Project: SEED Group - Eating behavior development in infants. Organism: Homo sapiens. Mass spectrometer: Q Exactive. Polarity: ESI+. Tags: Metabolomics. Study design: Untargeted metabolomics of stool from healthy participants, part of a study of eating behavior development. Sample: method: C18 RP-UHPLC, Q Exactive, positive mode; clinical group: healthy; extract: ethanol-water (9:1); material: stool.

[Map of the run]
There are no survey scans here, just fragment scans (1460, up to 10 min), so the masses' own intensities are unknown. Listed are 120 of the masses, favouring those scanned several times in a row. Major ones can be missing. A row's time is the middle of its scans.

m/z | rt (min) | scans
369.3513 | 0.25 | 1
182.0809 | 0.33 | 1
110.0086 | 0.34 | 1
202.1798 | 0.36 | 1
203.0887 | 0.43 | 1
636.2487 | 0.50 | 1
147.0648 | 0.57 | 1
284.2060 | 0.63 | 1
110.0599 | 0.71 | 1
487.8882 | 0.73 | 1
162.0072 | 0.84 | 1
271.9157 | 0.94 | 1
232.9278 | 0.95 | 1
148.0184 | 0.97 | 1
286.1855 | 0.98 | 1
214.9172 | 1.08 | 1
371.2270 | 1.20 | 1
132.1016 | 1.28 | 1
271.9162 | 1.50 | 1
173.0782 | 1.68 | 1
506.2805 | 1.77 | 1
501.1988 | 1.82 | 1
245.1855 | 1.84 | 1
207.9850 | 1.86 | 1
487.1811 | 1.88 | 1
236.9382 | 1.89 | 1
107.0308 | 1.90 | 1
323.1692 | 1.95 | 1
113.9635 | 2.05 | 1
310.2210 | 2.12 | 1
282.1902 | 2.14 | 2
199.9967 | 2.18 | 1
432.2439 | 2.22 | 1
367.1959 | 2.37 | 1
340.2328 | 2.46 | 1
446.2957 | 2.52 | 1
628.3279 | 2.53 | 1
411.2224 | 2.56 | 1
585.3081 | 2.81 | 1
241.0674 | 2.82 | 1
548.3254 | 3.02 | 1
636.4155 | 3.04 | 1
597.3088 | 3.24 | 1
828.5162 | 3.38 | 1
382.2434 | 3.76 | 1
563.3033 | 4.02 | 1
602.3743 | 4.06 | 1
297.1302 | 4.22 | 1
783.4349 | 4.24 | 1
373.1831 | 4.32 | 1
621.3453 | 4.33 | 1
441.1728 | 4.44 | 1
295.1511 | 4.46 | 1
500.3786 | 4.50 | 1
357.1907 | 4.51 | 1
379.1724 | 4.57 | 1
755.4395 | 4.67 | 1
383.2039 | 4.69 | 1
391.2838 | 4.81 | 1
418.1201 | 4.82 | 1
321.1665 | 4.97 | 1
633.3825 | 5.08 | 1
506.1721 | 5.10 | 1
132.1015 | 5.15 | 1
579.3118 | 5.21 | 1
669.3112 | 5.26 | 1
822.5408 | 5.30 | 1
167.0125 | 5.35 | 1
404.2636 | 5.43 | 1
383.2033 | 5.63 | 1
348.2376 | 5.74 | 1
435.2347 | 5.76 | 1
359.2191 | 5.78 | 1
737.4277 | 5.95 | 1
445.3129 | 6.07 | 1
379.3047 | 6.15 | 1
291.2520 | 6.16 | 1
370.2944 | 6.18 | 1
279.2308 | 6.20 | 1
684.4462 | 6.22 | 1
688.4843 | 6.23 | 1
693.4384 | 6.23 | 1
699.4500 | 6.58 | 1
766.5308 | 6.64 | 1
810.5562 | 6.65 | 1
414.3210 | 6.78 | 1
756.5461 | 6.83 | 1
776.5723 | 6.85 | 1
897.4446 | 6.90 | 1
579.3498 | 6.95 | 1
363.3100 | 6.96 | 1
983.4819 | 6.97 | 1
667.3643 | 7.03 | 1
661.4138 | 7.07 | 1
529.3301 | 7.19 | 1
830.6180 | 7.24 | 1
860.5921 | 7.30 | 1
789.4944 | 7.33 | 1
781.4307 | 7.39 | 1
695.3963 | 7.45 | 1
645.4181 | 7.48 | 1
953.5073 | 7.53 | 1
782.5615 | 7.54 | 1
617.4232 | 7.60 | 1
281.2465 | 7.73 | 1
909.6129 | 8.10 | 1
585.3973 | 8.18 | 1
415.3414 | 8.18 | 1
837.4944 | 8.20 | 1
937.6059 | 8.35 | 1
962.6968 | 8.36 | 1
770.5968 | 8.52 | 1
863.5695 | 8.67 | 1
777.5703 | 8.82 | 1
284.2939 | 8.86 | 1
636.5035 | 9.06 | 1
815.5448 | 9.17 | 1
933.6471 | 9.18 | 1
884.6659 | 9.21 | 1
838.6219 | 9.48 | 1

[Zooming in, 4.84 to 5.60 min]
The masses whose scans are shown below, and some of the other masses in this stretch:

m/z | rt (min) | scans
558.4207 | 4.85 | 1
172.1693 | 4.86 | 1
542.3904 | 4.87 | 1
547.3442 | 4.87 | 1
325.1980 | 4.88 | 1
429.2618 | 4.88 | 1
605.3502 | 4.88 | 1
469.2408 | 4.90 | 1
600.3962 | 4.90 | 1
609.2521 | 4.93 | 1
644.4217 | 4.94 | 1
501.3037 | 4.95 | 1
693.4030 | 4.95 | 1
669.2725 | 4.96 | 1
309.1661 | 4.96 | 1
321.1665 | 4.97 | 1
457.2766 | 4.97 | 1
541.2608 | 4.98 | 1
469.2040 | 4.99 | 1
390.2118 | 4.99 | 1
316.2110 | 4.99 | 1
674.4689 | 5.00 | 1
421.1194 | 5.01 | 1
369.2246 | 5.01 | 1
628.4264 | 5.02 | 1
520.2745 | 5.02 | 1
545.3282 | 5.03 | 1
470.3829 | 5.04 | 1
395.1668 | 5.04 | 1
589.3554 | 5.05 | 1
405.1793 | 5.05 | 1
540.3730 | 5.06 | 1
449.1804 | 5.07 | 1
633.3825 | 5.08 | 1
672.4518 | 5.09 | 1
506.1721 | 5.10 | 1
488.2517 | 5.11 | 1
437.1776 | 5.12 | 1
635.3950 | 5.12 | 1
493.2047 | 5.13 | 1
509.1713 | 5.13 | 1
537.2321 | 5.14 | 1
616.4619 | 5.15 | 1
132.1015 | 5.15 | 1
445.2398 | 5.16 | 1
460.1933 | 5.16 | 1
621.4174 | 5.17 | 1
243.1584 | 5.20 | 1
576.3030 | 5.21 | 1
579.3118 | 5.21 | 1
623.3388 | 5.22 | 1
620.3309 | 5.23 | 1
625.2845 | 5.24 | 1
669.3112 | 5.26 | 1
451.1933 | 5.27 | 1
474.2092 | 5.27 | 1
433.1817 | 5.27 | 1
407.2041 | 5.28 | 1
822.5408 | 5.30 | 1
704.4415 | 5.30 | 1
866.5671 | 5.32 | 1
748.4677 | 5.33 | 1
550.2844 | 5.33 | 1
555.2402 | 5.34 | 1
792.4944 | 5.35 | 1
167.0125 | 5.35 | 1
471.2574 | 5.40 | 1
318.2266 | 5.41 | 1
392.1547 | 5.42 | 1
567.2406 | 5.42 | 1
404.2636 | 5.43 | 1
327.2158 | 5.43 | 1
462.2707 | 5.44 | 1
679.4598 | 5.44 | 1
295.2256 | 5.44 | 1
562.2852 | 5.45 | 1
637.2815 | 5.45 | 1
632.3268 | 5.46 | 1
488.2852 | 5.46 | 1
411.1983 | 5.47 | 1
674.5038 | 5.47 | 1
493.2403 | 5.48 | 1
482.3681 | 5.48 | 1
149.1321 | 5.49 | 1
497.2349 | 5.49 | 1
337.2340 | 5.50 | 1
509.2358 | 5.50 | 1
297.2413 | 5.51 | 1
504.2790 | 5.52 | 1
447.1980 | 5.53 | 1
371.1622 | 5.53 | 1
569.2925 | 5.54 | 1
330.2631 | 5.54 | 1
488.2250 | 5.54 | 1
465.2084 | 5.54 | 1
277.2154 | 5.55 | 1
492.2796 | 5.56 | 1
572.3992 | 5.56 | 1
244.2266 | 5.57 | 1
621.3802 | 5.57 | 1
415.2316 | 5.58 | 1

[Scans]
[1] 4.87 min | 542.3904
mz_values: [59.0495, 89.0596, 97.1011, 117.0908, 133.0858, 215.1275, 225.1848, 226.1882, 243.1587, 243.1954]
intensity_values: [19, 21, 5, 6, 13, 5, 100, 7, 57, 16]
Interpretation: C26H56NO10+; most likely C26H52O10 as [M+NH4]+. No structure assigned. Estimated probability 0.86.
Fragment ions:
  m/z 243.1954 C14H27O3+
  m/z 243.1587 C13H23O4+
  m/z 225.1848 C14H25O2+
  m/z 215.1275 C11H19O4+
  m/z 117.0908 C6H13O2+
  m/z 97.1011 C7H13+
  m/z 89.0596 C4H9O2+
  m/z 59.0495 C3H7O+

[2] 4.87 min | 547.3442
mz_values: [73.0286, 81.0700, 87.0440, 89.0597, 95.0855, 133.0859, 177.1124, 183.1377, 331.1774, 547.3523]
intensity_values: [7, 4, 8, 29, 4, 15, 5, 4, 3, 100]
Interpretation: Elutes with scan 1, and together they fit one molecule, C26H52O10, as [M+NH4]+ there and [M+Na]+ here. Without that clue: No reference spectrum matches. Tentative formulas, best first: C28H51O10+, score 0.14. Small ions: 95.0855 C7H11+, 89.0597 C4H9O2+, 87.0440 C4H7O2+, 81.0700 C6H9+, 73.0286 C3H5O2+.

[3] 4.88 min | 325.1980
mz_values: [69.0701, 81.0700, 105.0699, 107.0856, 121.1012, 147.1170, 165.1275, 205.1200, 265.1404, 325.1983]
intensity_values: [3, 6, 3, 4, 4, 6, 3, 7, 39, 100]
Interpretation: C16H30NaO5+; most likely C16H30O5 as [M+Na]+. No structure assigned. Estimated probability 0.78.
Fragment ions:
  m/z 325.1983 precursor
  m/z 265.1404 C13H22NaO4+ (C3H8O lost)
  m/z 205.1200 C11H18NaO2+ (C5H12O3 lost)
  m/z 165.1275 C11H17O+
  m/z 147.1170 C11H15+
  m/z 121.1012 C9H13+
  m/z 107.0856 C8H11+
  m/z 105.0699 C8H9+
  m/z 81.0700 C6H9+
  m/z 69.0701 C5H9+

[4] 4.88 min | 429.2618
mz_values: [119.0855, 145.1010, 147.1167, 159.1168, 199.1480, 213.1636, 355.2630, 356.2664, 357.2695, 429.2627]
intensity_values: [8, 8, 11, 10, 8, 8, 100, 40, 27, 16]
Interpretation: The ion is C26H37O5+. A better scan would help confirm this. Estimated probability 0.92.
Fragment ions:
  m/z 429.2627 precursor
  m/z 355.2630 C24H35O2+ (C2H2O3 lost)
  m/z 213.1636 C16H21+
  m/z 199.1480 C15H19+
  m/z 159.1168 C12H15+
  m/z 147.1167 C11H15+
  m/z 145.1010 C11H13+
  m/z 119.0855 C9H11+

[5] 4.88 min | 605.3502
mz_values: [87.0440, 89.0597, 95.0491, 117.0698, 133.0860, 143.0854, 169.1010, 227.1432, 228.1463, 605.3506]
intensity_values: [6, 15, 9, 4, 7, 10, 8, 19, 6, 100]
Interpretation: C28H54NaO12+; most likely C28H54O12 as [M+Na]+. No structure assigned. This ion alone may not settle the call. Estimated probability 0.84.
Fragment ions:
  m/z 605.3506 precursor
  m/z 227.1432 C16H19O+
  m/z 169.1010 C13H13+
  m/z 143.0854 C11H11+
  m/z 117.0698 C9H9+
  m/z 95.0491 C6H7O+
  m/z 89.0597 C4H9O2+
  m/z 87.0440 C4H7O2+

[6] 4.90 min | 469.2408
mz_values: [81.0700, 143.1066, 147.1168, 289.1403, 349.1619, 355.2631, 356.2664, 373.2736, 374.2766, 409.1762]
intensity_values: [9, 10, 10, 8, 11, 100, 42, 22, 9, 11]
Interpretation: Ion formula probably C22H38NaO9+. This ion alone may not settle the call. Some main peaks are unassigned, so the spectrum may be mixed.

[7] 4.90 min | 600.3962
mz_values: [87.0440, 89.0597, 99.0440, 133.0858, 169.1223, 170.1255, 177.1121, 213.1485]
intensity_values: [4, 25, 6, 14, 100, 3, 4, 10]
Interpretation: Comes out with scan 5, and together they fit one molecule, C28H54O12, as [M+Na]+ there and [M+NH4]+ here. That would make the ion C28H58NO12+.
Fragment ions:
  m/z 213.1485 C12H21O3+
  m/z 169.1223 C10H17O2+
  m/z 99.0440 C5H7O2+
  m/z 89.0597 C4H9O2+

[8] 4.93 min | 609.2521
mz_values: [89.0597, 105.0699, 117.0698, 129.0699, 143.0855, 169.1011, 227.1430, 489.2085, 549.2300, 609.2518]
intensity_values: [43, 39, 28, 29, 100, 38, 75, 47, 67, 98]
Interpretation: C28H42NaO13+; most likely C28H42O13 as [M+Na]+. No structure assigned. Estimated probability 0.84.
Fragment ions:
  m/z 609.2518 precursor
  m/z 549.2300 C26H38NaO11+ (C2H4O2 lost)
  m/z 489.2085 C24H34NaO9+ (C4H8O4 lost)
  m/z 227.1430 C16H19O+
  m/z 169.1011 C13H13+
  m/z 143.0855 C11H11+
  m/z 129.0699 C10H9+
  m/z 117.0698 C9H9+
  m/z 105.0699 C8H9+
  m/z 89.0597 C4H9O2+

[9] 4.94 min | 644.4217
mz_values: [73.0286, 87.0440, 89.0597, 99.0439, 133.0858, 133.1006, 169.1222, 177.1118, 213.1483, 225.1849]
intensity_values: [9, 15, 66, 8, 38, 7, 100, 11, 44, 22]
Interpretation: C30H62NO13+; most likely C30H58O13 as [M+NH4]+. No structure assigned. Estimated probability 0.86.
Fragment ions:
  m/z 225.1849 C14H25O2+
  m/z 213.1483 C12H21O3+
  m/z 177.1118 C8H17O4+
  m/z 169.1222 C10H17O2+
  m/z 99.0439 C5H7O2+
  m/z 89.0597 C4H9O2+
  m/z 87.0440 C4H7O2+
  m/z 73.0286 C3H5O2+

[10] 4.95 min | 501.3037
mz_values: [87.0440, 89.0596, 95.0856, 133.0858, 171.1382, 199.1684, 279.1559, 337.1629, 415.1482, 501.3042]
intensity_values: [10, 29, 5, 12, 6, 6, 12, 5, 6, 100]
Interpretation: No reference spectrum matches. Formula: undetermined. Small ions: 171.1382 C10H19O2+, 95.0856 C7H11+, 89.0596 C4H9O2+, 87.0440 C4H7O2+.

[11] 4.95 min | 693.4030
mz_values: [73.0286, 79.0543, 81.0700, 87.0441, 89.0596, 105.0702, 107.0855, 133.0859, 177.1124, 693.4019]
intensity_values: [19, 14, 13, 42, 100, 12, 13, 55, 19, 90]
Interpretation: Tentatively CCCCCCCCCC(=O)OCCOCCOCCOCCOCCOCCOCCOCCOCCOCCOCC(=O)O (C32H62O14, [M+Na]+). Estimated probability 0.54.
Candidates for C32H62O14 [M+Na]+, with the chance of each:
  CCCCCCCCCC(=O)OCCOCCOCCOCCOCCOCCOCCOCCOCCOCCOCC(=O)O: 0.54
  other: 0.46
Fragment ions:
  m/z 693.4019 precursor
  m/z 177.1124 C8H17O4+
  m/z 107.0855 C8H11+
  m/z 105.0702 C8H9+
  m/z 89.0596 C4H9O2+
  m/z 87.0441 C4H7O2+
  m/z 81.0700 C6H9+
  m/z 79.0543 C6H7+
  m/z 73.0286 C3H5O2+

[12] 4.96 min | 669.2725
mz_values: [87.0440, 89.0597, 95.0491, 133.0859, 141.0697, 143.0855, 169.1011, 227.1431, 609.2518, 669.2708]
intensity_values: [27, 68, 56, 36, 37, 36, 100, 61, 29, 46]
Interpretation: Ion formula probably C30H46NaO15+. This ion alone may not settle the call. Estimated probability 0.61.
Fragment ions:
  m/z 669.2708 precursor
  m/z 609.2518 C28H42NaO13+ (C2H4O2 lost)
  m/z 227.1431 C16H19O+
  m/z 169.1011 C13H13+
  m/z 143.0855 C11H11+
  m/z 141.0697 C11H9+
  m/z 95.0491 C6H7O+
  m/z 89.0597 C4H9O2+
  m/z 87.0440 C4H7O2+

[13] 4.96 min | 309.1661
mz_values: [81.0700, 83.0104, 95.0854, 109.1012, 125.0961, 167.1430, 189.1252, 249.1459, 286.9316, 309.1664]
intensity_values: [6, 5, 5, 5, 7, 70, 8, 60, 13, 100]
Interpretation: Ion formula probably C15H26NaO5+. A better scan would help confirm this. Estimated probability 0.70.
Fragment ions:
  m/z 309.1664 precursor
  m/z 249.1459 C13H22NaO3+ (C2H4O2 lost)
  m/z 189.1252 C11H18NaO+ (C4H8O4 lost)
  m/z 167.1430 C11H19O+ (C4H7NaO4 lost)
  m/z 125.0961 C8H13O+ (C7H13NaO4 lost)
  m/z 109.1012 C8H13+
  m/z 95.0854 C7H11+
  m/z 83.0104 C2H4NaO2+
  m/z 81.0700 C6H9+

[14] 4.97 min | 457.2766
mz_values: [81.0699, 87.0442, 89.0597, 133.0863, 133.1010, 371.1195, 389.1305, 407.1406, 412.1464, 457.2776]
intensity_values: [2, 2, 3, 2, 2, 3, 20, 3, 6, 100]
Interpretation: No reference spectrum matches. Formula: undetermined. Small ions: 89.0597 C4H9O2+, 87.0442 C4H7O2+, 81.0699 C6H9+.

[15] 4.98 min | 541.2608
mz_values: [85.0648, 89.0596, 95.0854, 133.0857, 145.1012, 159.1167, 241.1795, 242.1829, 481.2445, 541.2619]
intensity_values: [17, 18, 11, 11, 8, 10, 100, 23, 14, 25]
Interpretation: Ion formula probably C27H41O11+. A better scan would help confirm this. Estimated probability 0.72.
Fragment ions:
  m/z 541.2619 precursor
  m/z 481.2445 C25H37O9+ (C2H4O2 lost)
  m/z 241.1795 C14H25O3+
  m/z 159.1167 C12H15+
  m/z 145.1012 C11H13+
  m/z 95.0854 C7H11+
  m/z 89.0596 C4H9O2+
  m/z 85.0648 C5H9O+

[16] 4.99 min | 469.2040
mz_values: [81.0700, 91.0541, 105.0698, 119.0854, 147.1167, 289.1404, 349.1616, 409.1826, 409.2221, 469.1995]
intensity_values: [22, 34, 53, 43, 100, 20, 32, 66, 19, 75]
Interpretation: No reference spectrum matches. Tentative formulas, best first: C21H34NaO10+, score 0.10. Neutral losses: C2H4O2 to 409.1826, C6H12O6 to 289.1404. Small ions: 147.1167 C11H15+, 119.0854 C9H11+, 105.0698 C8H9+, 91.0541 C7H7+, 81.0700 C6H9+.

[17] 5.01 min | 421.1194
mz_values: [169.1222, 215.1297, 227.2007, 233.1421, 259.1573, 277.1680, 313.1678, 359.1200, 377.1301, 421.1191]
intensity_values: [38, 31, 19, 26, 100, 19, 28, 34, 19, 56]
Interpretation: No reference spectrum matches. Formula: undetermined. Neutral losses: CO2 to 377.1301.

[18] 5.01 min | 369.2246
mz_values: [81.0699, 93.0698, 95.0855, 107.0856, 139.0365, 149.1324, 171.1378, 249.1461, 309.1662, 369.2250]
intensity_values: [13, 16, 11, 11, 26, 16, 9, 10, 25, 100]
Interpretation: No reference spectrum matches. Tentative formulas, best first: C18H34NaO6+, score 0.10. Small ions: 149.1324 C11H17+, 107.0856 C8H11+, 95.0855 C7H11+, 93.0698 C7H9+, 81.0699 C6H9+.

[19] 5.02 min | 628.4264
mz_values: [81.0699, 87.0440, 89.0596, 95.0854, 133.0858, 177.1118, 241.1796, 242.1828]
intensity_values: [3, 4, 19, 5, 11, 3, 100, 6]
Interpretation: C30H62NO12+; most likely C30H58O12 as [M+NH4]+. No structure assigned. Estimated probability 0.85.
Fragment ions:
  m/z 241.1796 C14H25O3+
  m/z 95.0854 C7H11+
  m/z 89.0596 C4H9O2+

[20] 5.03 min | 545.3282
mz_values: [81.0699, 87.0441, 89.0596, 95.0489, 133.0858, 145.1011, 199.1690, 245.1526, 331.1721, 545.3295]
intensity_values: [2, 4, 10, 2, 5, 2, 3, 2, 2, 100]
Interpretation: C26H50NaO10+; most likely C26H50O10 as [M+Na]+. No structure assigned. This ion alone may not settle the call. Estimated probability 0.88.
Fragment ions:
  m/z 545.3295 precursor
  m/z 331.1721 C14H28NaO7+
  m/z 245.1526 C16H21O2+
  m/z 199.1690 C12H23O2+
  m/z 145.1011 C11H13+
  m/z 95.0489 C6H7O+
  m/z 89.0596 C4H9O2+
  m/z 87.0441 C4H7O2+
  m/z 81.0699 C6H9+

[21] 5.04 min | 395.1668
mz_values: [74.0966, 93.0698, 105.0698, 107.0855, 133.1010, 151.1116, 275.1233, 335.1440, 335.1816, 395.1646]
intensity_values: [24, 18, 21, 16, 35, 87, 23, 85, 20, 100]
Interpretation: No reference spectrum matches. Tentative formulas, best first: C15H27N2O10+, score 0.13. Small ions: 151.1116 C10H15O+, 107.0855 C8H11+, 105.0698 C8H9+, 93.0698 C7H9+, 74.0966 C4H12N+.

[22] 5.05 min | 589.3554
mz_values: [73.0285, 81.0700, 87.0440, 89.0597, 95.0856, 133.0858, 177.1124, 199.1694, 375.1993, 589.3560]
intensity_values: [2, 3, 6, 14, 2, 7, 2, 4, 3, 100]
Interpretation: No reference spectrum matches. Tentative formulas, best first: C30H53O11+, score 0.30. Small ions: 95.0856 C7H11+, 89.0597 C4H9O2+, 87.0440 C4H7O2+, 81.0700 C6H9+, 73.0285 C3H5O2+.

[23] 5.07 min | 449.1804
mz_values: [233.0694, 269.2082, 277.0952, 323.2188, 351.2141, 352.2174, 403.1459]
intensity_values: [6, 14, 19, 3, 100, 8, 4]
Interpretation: C18H34NaO9S+; most likely C18H34O9S as [M+Na]+. No structure assigned. This ion alone may not settle the call. Estimated probability 0.90.
Fragment ions:
  m/z 351.2141 C18H32NaO5+ (H2O4S lost)
  m/z 269.2082 C14H30NaO3+ (C4H4O6S lost)

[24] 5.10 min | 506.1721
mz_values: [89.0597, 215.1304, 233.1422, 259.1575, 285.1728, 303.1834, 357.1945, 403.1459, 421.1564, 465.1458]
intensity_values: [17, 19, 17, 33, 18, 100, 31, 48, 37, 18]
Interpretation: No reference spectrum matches. Formula: undetermined. Small ions: 89.0597 C4H9O2+.

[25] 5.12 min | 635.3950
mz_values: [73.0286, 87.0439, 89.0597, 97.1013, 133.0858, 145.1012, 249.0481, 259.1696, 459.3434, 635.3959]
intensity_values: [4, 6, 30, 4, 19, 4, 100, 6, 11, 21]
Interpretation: Ion formula probably C30H60NaO12+. This ion alone may not settle the call. Some main peaks are unassigned, so the spectrum may be mixed.

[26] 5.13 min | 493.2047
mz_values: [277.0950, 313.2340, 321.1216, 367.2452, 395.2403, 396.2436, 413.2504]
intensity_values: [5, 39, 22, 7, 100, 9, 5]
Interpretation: C20H38NaO10S+; most likely C20H38O10S as [M+Na]+. No structure assigned. Estimated probability 0.95.
Fragment ions:
  m/z 413.2504 C20H38NaO7+ (SO3 lost)
  m/z 395.2403 C20H36NaO6+ (H2O4S lost)
  m/z 367.2452 C19H36NaO5+ (CH2O5S lost)
  m/z 313.2340 C16H34NaO4+ (C4H4O6S lost)

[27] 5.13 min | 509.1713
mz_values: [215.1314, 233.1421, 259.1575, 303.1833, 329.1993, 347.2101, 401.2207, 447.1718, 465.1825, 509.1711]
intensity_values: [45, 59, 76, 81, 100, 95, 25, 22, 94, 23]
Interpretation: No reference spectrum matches. Formula: undetermined. Neutral losses: CO2 to 465.1825.

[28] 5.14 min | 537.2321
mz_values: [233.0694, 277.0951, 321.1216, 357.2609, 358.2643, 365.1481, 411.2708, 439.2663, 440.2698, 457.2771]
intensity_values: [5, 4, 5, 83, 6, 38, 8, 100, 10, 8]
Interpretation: C22H42NaO11S+; most likely C22H42O11S as [M+Na]+. No structure assigned. Estimated probability 0.74. Class: Fatty Acyls.
Candidates for C22H42O11S [M+Na]+, with the chance of each:
  CCCCCCCCCCOCCOCCOCCOCCOC(=O)CC(C(=O)O)S(=O)(=O)O (in silico): 0.10
  CCCCCCCCCCOCCOCCOCCOCCOC(=O)C(CC(=O)O)S(=O)(=O)O (in silico): 0.06
  O=C(CC(C(=O)O)S(=O)(=O)O)OCCCCCCCCCCCCOCCOCCOCCO: 0.04
  other: 0.80
Fragment ions:
  m/z 457.2771 C22H42NaO8+ (SO3 lost)
  m/z 439.2663 C22H40NaO7+ (H2O4S lost)
  m/z 411.2708 C21H40NaO6+ (CH2O5S lost)
  m/z 357.2609 C18H38NaO5+ (C4H4O6S lost)

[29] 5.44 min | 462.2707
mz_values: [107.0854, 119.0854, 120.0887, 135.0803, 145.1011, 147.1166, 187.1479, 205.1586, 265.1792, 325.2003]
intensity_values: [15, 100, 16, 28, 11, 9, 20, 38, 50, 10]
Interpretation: C22H40NO9+; most likely C22H36O9 as [M+NH4]+. No structure assigned. Estimated probability 0.96. Class: Carboxylic acids and derivatives.
Fragment ions:
  m/z 325.2003 C18H29O5+ (C4H11NO4 lost)
  m/z 265.1792 C16H25O3+ (C6H15NO6 lost)
  m/z 205.1586 C14H21O+
  m/z 187.1479 C14H19+
  m/z 147.1166 C11H15+
  m/z 145.1011 C11H13+
  m/z 135.0803 C9H11O+
  m/z 119.0854 C9H11+
  m/z 107.0854 C8H11+

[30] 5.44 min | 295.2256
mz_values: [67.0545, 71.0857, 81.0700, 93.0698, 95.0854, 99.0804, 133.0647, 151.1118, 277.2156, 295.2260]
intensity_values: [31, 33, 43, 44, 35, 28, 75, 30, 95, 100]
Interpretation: The ion is C18H31O3+. Estimated probability 1.00.
Fragment ions:
  m/z 295.2260 precursor
  m/z 277.2156 C18H29O2+ (H2O lost)
  m/z 151.1118 C10H15O+ (C8H16O2 lost)
  m/z 133.0647 C9H9O+
  m/z 99.0804 C6H11O+ (C12H20O2 lost)
  m/z 95.0854 C7H11+
  m/z 93.0698 C7H9+
  m/z 81.0700 C6H9+
  m/z 71.0857 C5H11+
  m/z 67.0545 C5H7+

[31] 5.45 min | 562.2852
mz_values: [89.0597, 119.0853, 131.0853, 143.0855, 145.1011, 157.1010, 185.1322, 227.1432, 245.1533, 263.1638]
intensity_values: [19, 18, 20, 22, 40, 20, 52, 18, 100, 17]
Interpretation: C26H44NO12+; most likely C26H40O12 as [M+NH4]+. No structure assigned. Estimated probability 1.00.
Fragment ions:
  m/z 263.1638 C16H23O3+
  m/z 245.1533 C16H21O2+
  m/z 227.1432 C16H19O+
  m/z 185.1322 C14H17+
  m/z 157.1010 C12H13+
  m/z 145.1011 C11H13+
  m/z 143.0855 C11H11+
  m/z 131.0853 C10H11+
  m/z 119.0853 C9H11+
  m/z 89.0597 C4H9O2+

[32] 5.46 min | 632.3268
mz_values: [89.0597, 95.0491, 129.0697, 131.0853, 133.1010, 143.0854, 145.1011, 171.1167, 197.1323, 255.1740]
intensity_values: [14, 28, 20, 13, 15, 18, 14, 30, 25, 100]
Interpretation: C30H50NO13+; most likely C30H46O13 as [M+NH4]+. No structure assigned. Estimated probability 0.96.
Fragment ions:
  m/z 255.1740 C18H23O+
  m/z 197.1323 C15H17+
  m/z 171.1167 C13H15+
  m/z 145.1011 C11H13+
  m/z 143.0854 C11H11+
  m/z 131.0853 C10H11+
  m/z 129.0697 C10H9+
  m/z 95.0491 C6H7O+
  m/z 89.0597 C4H9O2+

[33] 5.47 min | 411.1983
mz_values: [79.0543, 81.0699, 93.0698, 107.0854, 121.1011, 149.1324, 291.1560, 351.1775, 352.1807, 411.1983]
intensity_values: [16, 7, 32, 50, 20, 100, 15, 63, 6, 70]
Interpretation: C19H32NaO8+; most likely C19H32O8 as [M+Na]+. No structure assigned. Estimated probability 0.99.
Fragment ions:
  m/z 411.1983 precursor
  m/z 351.1775 C17H28NaO6+ (C2H4O2 lost)
  m/z 291.1560 C15H24NaO4+ (C4H8O4 lost)
  m/z 149.1324 C11H17+
  m/z 121.1011 C9H13+
  m/z 107.0854 C8H11+
  m/z 93.0698 C7H9+
  m/z 81.0699 C6H9+
  m/z 79.0543 C6H7+

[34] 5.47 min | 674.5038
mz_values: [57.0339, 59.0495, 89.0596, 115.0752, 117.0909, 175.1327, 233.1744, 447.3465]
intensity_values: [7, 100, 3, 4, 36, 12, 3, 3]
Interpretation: Best structure, with high confidence: PPG (11), CC(O)COC(C)COC(C)COC(C)COC(C)COC(C)COC(C)COC(C)COC(C)COC(C)COC(C)CO (C33H68O12, [M+NH4]+). Estimated probability 0.94. Class: Organooxygen compounds.
Candidates for C33H68O12 [M+NH4]+, with the chance of each:
  PPG (11), CC(O)COC(C)COC(C)COC(C)COC(C)COC(C)COC(C)COC(C)COC(C)COC(C)COC(C)CO: 0.94
  other: 0.06
Fragment ions:
  m/z 175.1327 C9H19O3+
  m/z 117.0909 C6H13O2+
  m/z 115.0752 C6H11O2+
  m/z 59.0495 C3H7O+
  m/z 57.0339 C3H5O+

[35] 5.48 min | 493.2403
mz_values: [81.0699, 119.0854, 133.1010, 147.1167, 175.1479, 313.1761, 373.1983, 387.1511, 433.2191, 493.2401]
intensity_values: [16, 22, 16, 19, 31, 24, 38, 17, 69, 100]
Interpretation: C24H38NaO9+; most likely C24H38O9 as [M+Na]+. No structure assigned. Estimated probability 0.91.
Fragment ions:
  m/z 493.2401 precursor
  m/z 433.2191 C22H34NaO7+ (C2H4O2 lost)
  m/z 373.1983 C20H30NaO5+ (C4H8O4 lost)
  m/z 313.1761 C18H26NaO3+ (C6H12O6 lost)
  m/z 175.1479 C13H19+
  m/z 147.1167 C11H15+
  m/z 119.0854 C9H11+
  m/z 81.0699 C6H9+

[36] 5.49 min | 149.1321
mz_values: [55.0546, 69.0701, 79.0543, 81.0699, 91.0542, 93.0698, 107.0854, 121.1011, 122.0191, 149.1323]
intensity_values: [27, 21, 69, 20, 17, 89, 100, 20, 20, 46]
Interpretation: The ion is C11H17+. Estimated probability 1.00.
Fragment ions:
  m/z 149.1323 precursor
  m/z 121.1011 C9H13+ (C2H4 lost)
  m/z 107.0854 C8H11+ (C3H6 lost)
  m/z 93.0698 C7H9+ (C4H8 lost)
  m/z 91.0542 C7H7+ (C4H10 lost)
  m/z 81.0699 C6H9+ (C5H8 lost)
  m/z 79.0543 C6H7+ (C5H10 lost)
  m/z 69.0701 C5H9+ (C6H8 lost)
  m/z 55.0546 C4H7+ (C7H10 lost)

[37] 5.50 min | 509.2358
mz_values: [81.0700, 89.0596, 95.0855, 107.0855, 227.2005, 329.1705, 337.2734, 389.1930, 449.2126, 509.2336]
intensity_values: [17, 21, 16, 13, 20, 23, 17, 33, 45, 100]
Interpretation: C24H38NaO10+; most likely C24H38O10 as [M+Na]+. No structure assigned. Estimated probability 0.91.
Fragment ions:
  m/z 509.2336 precursor
  m/z 449.2126 C22H34NaO8+ (C2H4O2 lost)
  m/z 389.1930 C20H30NaO6+ (C4H8O4 lost)
  m/z 337.2734 C21H37O3+ (C3HNaO7 lost)
  m/z 329.1705 C18H26NaO4+ (C6H12O6 lost)
  m/z 227.2005 C14H27O2+
  m/z 107.0855 C8H11+
  m/z 95.0855 C7H11+
  m/z 89.0596 C4H9O2+
  m/z 81.0700 C6H9+

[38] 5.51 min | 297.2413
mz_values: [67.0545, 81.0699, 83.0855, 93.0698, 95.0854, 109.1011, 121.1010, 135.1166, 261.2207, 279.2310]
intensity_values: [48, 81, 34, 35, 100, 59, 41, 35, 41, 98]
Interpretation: The ion is C18H33O3+. Estimated probability 1.00.
Fragment ions:
  m/z 279.2310 C18H31O2+ (H2O lost)
  m/z 261.2207 C18H29O+ (2 H2O lost)
  m/z 135.1166 C10H15+ (C8H18O3 lost)
  m/z 121.1010 C9H13+ (C9H20O3 lost)
  m/z 109.1011 C8H13+ (C10H20O3 lost)
  m/z 95.0854 C7H11+
  m/z 93.0698 C7H9+
  m/z 83.0855 C6H11+
  m/z 81.0699 C6H9+
  m/z 67.0545 C5H7+

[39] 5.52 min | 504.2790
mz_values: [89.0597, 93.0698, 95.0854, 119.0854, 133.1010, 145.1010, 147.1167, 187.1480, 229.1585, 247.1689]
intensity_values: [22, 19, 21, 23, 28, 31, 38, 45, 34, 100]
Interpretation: Elutes with scan 37, and together they fit one molecule, C24H38O10, as [M+Na]+ there and [M+NH4]+ here. That would make the ion C24H42NO10+.
Fragment ions:
  m/z 247.1689 C16H23O2+
  m/z 229.1585 C16H21O+
  m/z 187.1480 C14H19+
  m/z 147.1167 C11H15+
  m/z 145.1010 C11H13+
  m/z 119.0854 C9H11+
  m/z 95.0854 C7H11+
  m/z 93.0698 C7H9+
  m/z 89.0597 C4H9O2+

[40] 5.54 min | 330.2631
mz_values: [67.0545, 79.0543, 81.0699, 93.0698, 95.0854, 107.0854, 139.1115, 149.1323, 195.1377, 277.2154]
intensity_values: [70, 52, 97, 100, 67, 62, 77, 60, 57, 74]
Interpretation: C18H36NO4+; most likely C18H32O4 as [M+NH4]+. No structure assigned. Estimated probability 0.93.
Fragment ions:
  m/z 277.2154 C18H29O2+ (2 H2O + NH3 lost)
  m/z 149.1323 C11H17+
  m/z 139.1115 C9H15O+ (C9H21NO3 lost)
  m/z 107.0854 C8H11+
  m/z 95.0854 C7H11+
  m/z 93.0698 C7H9+
  m/z 81.0699 C6H9+
  m/z 79.0543 C6H7+
  m/z 67.0545 C5H7+

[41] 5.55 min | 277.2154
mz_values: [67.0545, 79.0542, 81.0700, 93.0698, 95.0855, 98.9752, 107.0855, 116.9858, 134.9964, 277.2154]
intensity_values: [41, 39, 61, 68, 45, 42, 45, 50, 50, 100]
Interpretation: Appears at about the same time as scan 40, and together they fit one molecule, C18H32O4, as [M+NH4]+ there and [M+H-2H2O]+ here. The ion is then C18H29O2+.
Fragment ions:
  m/z 277.2154 precursor
  m/z 107.0855 C8H11+ (C10H18O2 lost)
  m/z 95.0855 C7H11+ (C11H18O2 lost)
  m/z 93.0698 C7H9+ (C11H20O2 lost)
  m/z 81.0700 C6H9+ (C12H20O2 lost)
  m/z 79.0542 C6H7+ (C12H22O2 lost)
  m/z 67.0545 C5H7+

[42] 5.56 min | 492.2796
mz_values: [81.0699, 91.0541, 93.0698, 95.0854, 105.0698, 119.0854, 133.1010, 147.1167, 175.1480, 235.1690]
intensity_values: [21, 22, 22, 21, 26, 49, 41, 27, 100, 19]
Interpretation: C23H42NO10+; most likely C23H38O10 as [M+NH4]+. No structure assigned. Estimated probability 0.97. Class: Carboxylic acids and derivatives.
Fragment ions:
  m/z 235.1690 C15H23O2+
  m/z 175.1480 C13H19+
  m/z 147.1167 C11H15+
  m/z 119.0854 C9H11+
  m/z 105.0698 C8H9+
  m/z 95.0854 C7H11+
  m/z 93.0698 C7H9+
  m/z 91.0541 C7H7+
  m/z 81.0699 C6H9+

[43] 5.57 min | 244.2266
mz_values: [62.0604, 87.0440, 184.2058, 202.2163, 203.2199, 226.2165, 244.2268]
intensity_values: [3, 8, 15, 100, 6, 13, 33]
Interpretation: C14H30NO2+; most likely C14H29NO2 as [M+H]+. No structure assigned. Estimated probability 0.99. Class: Carboxylic acids and derivatives.
Candidates for C14H29NO2 [M+H]+, with the chance of each:
  CCCCCCCCCCN(CCO)C(C)=O (in silico): 0.21
  other: 0.79
Fragment ions:
  m/z 244.2268 precursor
  m/z 226.2165 C14H28NO+ (H2O lost)
  m/z 202.2163 C12H28NO+ (C2H2O lost)
  m/z 184.2058 C12H26N+ (C2H4O2 lost)
  m/z 87.0440 C4H7O2+ (C10H23N lost)

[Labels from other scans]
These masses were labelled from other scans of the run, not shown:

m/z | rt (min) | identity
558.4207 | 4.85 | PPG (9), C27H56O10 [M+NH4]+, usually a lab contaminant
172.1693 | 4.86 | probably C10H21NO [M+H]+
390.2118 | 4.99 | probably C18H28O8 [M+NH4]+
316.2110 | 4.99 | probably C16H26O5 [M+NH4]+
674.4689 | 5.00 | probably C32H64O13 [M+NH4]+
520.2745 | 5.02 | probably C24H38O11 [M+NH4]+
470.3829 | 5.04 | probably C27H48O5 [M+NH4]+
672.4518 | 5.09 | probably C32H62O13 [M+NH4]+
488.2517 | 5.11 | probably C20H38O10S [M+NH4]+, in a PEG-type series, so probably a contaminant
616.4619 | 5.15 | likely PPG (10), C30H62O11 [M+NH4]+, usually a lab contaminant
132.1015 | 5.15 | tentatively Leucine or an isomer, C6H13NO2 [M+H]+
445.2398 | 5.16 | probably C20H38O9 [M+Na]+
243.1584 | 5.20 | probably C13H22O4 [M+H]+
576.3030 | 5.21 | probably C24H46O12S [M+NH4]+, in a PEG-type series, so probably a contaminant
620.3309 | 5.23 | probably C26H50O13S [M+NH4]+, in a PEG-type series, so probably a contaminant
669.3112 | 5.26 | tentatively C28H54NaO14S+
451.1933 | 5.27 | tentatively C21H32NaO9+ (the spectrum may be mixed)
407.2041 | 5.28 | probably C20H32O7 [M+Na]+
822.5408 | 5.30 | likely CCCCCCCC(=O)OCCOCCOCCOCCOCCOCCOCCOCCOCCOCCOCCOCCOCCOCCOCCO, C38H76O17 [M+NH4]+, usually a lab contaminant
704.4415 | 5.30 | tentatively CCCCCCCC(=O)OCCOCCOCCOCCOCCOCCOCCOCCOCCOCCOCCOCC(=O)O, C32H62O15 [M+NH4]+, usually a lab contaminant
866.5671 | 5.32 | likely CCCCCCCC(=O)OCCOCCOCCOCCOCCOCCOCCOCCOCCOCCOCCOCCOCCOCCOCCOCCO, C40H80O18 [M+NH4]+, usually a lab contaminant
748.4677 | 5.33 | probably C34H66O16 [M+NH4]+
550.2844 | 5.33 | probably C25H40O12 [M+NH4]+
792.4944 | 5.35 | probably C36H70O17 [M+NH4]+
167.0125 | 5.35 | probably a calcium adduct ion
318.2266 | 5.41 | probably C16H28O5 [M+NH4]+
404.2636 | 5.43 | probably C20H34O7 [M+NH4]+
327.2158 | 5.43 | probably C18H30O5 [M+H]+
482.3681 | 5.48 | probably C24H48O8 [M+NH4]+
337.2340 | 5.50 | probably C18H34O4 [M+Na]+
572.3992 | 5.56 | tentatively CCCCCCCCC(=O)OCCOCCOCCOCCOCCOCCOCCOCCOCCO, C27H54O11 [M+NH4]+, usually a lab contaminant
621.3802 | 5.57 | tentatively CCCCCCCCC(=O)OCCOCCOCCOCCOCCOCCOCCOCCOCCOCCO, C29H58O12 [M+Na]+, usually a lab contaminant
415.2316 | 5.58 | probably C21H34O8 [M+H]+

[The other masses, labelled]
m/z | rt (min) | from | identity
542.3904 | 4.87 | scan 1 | probably C26H52O10 [M+NH4]+
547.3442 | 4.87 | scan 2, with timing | probably [M+Na]+ of the molecule that gives 542.3904 (C26H52O10)
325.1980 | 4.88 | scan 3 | probably C16H30O5 [M+Na]+
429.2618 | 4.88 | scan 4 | probably C26H37O5+
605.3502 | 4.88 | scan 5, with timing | probably [M+Na]+ of the molecule that gives 600.3962 (C28H54O12)
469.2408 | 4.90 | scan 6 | tentatively C22H38NaO9+ (the spectrum may be mixed)
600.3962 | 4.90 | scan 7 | probably C28H54O12 [M+NH4]+
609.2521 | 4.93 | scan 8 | probably C28H42O13 [M+Na]+
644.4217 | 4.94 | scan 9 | probably C30H58O13 [M+NH4]+
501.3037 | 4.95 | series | likely an ethoxylated polymer, one of a series with steps of C2H4O
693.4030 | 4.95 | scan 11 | tentatively CCCCCCCCCC(=O)OCCOCCOCCOCCOCCOCCOCCOCCOCCOCCOCC(=O)O, C32H62O14 [M+Na]+, usually a lab contaminant
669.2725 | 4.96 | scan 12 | tentatively C30H46NaO15+
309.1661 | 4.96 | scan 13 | tentatively C15H26NaO5+
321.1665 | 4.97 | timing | probably [M+Na]+ of the molecule that gives 316.2110 (C16H26O5)
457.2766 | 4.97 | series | likely an ethoxylated polymer, one of a series with steps of C2H4O
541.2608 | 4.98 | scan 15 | tentatively C27H41O11+
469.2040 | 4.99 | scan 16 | unknown
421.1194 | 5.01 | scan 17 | unknown
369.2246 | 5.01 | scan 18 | unknown
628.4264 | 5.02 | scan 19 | probably C30H58O12 [M+NH4]+
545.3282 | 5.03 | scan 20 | probably C26H50O10 [M+Na]+, in a PEG-type series, so probably a contaminant
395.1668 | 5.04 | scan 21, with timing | probably [M+Na]+ of the molecule that gives 390.2118 (C18H28O8)
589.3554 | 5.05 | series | likely an ethoxylated polymer, one of a series with steps of C2H4O
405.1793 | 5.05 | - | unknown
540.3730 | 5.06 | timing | probably [M+NH4]+ of the molecule that gives 545.3282 (C26H50O10), in a PEG-type series, so probably a contaminant
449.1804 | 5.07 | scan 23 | probably C18H34O9S [M+Na]+
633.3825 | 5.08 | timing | probably [M+Na]+ of the molecule that gives 628.4264 (C30H58O12)
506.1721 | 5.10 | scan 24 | unknown
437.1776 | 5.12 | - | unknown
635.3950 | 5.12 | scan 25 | tentatively C30H60NaO12+ (the spectrum may be mixed)
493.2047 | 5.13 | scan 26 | probably C20H38O10S [M+Na]+
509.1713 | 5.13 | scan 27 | unknown
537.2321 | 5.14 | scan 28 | probably C22H42O11S [M+Na]+
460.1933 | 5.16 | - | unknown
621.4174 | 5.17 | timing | probably [M+Na]+ of the molecule that gives 616.4619 (likely PPG (10)), usually a lab contaminant
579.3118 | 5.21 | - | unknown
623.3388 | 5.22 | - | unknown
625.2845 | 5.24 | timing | probably [M+Na]+ of the molecule that gives 620.3309 (C26H50O13S), in a PEG-type series, so probably a contaminant
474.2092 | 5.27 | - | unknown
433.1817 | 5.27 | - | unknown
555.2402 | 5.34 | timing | probably [M+Na]+ of the molecule that gives 550.2844 (C25H40O12)
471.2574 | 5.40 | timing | probably [M+H]+ of the molecule that gives 493.2403 (C24H38O9)
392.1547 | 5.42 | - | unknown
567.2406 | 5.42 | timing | probably [M+Na]+ of the molecule that gives 562.2852 (C26H40O12)
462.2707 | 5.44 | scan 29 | probably C22H36O9 [M+NH4]+
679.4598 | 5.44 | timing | probably [M+Na]+ of the molecule that gives 674.5038 (PPG (11)), usually a lab contaminant
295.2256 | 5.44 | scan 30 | C18H31O3+
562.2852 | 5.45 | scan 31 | probably C26H40O12 [M+NH4]+
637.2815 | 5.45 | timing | probably [M+Na]+ of the molecule that gives 632.3268 (C30H46O13)
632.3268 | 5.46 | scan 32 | probably C30H46O13 [M+NH4]+
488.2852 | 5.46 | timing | probably [M+NH4]+ of the molecule that gives 493.2403 (C24H38O9)
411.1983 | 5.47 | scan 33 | probably C19H32O8 [M+Na]+
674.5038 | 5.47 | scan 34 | PPG (11), C33H68O12 [M+NH4]+, usually a lab contaminant
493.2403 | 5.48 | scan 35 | probably C24H38O9 [M+Na]+
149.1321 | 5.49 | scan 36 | C11H17+
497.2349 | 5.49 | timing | probably [M+Na]+ of the molecule that gives 492.2796 (C23H38O10)
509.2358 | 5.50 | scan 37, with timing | probably [M+Na]+ of the molecule that gives 504.2790 (C24H38O10)
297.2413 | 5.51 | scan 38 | C18H33O3+
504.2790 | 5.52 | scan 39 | probably C24H38O10 [M+NH4]+
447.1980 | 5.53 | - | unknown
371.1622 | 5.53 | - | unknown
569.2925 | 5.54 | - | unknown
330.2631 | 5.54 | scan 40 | probably C18H32O4 [M+NH4]+
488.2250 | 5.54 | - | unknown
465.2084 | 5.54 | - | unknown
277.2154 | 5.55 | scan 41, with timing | probably [M+H-2H2O]+ of the molecule that gives 330.2631 (C18H32O4)
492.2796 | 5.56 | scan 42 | probably C23H38O10 [M+NH4]+
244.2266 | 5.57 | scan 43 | probably C14H29NO2 [M+H]+

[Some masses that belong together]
- At 4.87 min, 2 masses probably come from one molecule, C26H52O10: 542.3904 [M+NH4]+ and 547.3442 [M+Na]+.
- At 4.90 min, 2 masses probably come from one molecule, C28H54O12: 600.3962 [M+NH4]+ and 605.3502 [M+Na]+.
- At 4.99 min, 2 masses probably come from one molecule, C18H28O8: 390.2118 [M+NH4]+ and 395.1668 [M+Na]+.
- At 4.99 min, 2 masses probably come from one molecule, C16H26O5: 316.2110 [M+NH4]+ and 321.1665 [M+Na]+.
- At 5.02 min, 2 masses probably come from one molecule, C30H58O12: 628.4264 [M+NH4]+ and 633.3825 [M+Na]+.
- At 5.03 min, 2 masses probably come from one molecule, C26H50O10, in a PEG-type series, so probably a contaminant: 545.3282 [M+Na]+ and 540.3730 [M+NH4]+.
- At 5.15 min, 2 masses probably come from one molecule, likely PPG (10) (C30H62O11), usually a lab contaminant: 616.4619 [M+NH4]+ and 621.4174 [M+Na]+.
- At 5.23 min, 2 masses probably come from one molecule, C26H50O13S, in a PEG-type series, so probably a contaminant: 620.3309 [M+NH4]+ and 625.2845 [M+Na]+.
- At 5.33 min, 2 masses probably come from one molecule, C25H40O12: 550.2844 [M+NH4]+ and 555.2402 [M+Na]+.
- At 5.45 min, 2 masses probably come from one molecule, C26H40O12: 562.2852 [M+NH4]+ and 567.2406 [M+Na]+.
- At 5.46 min, 2 masses probably come from one molecule, C30H46O13: 632.3268 [M+NH4]+ and 637.2815 [M+Na]+.
- At 5.47 min, 2 masses probably come from one molecule, PPG (11) (C33H68O12), usually a lab contaminant: 674.5038 [M+NH4]+ and 679.4598 [M+Na]+.
- At 5.48 min, 3 masses probably come from one molecule, C24H38O9: 493.2403 [M+Na]+, 471.2574 [M+H]+ and 488.2852 [M+NH4]+.
- At 5.52 min, 2 masses probably come from one molecule, C24H38O10: 504.2790 [M+NH4]+ and 509.2358 [M+Na]+.
- At 5.54 min, 2 masses probably come from one molecule, C18H32O4: 330.2631 [M+NH4]+ and 277.2154 [M+H-2H2O]+.
- At 5.56 min, 2 masses probably come from one molecule, C23H38O10: 492.2796 [M+NH4]+ and 497.2349 [M+Na]+.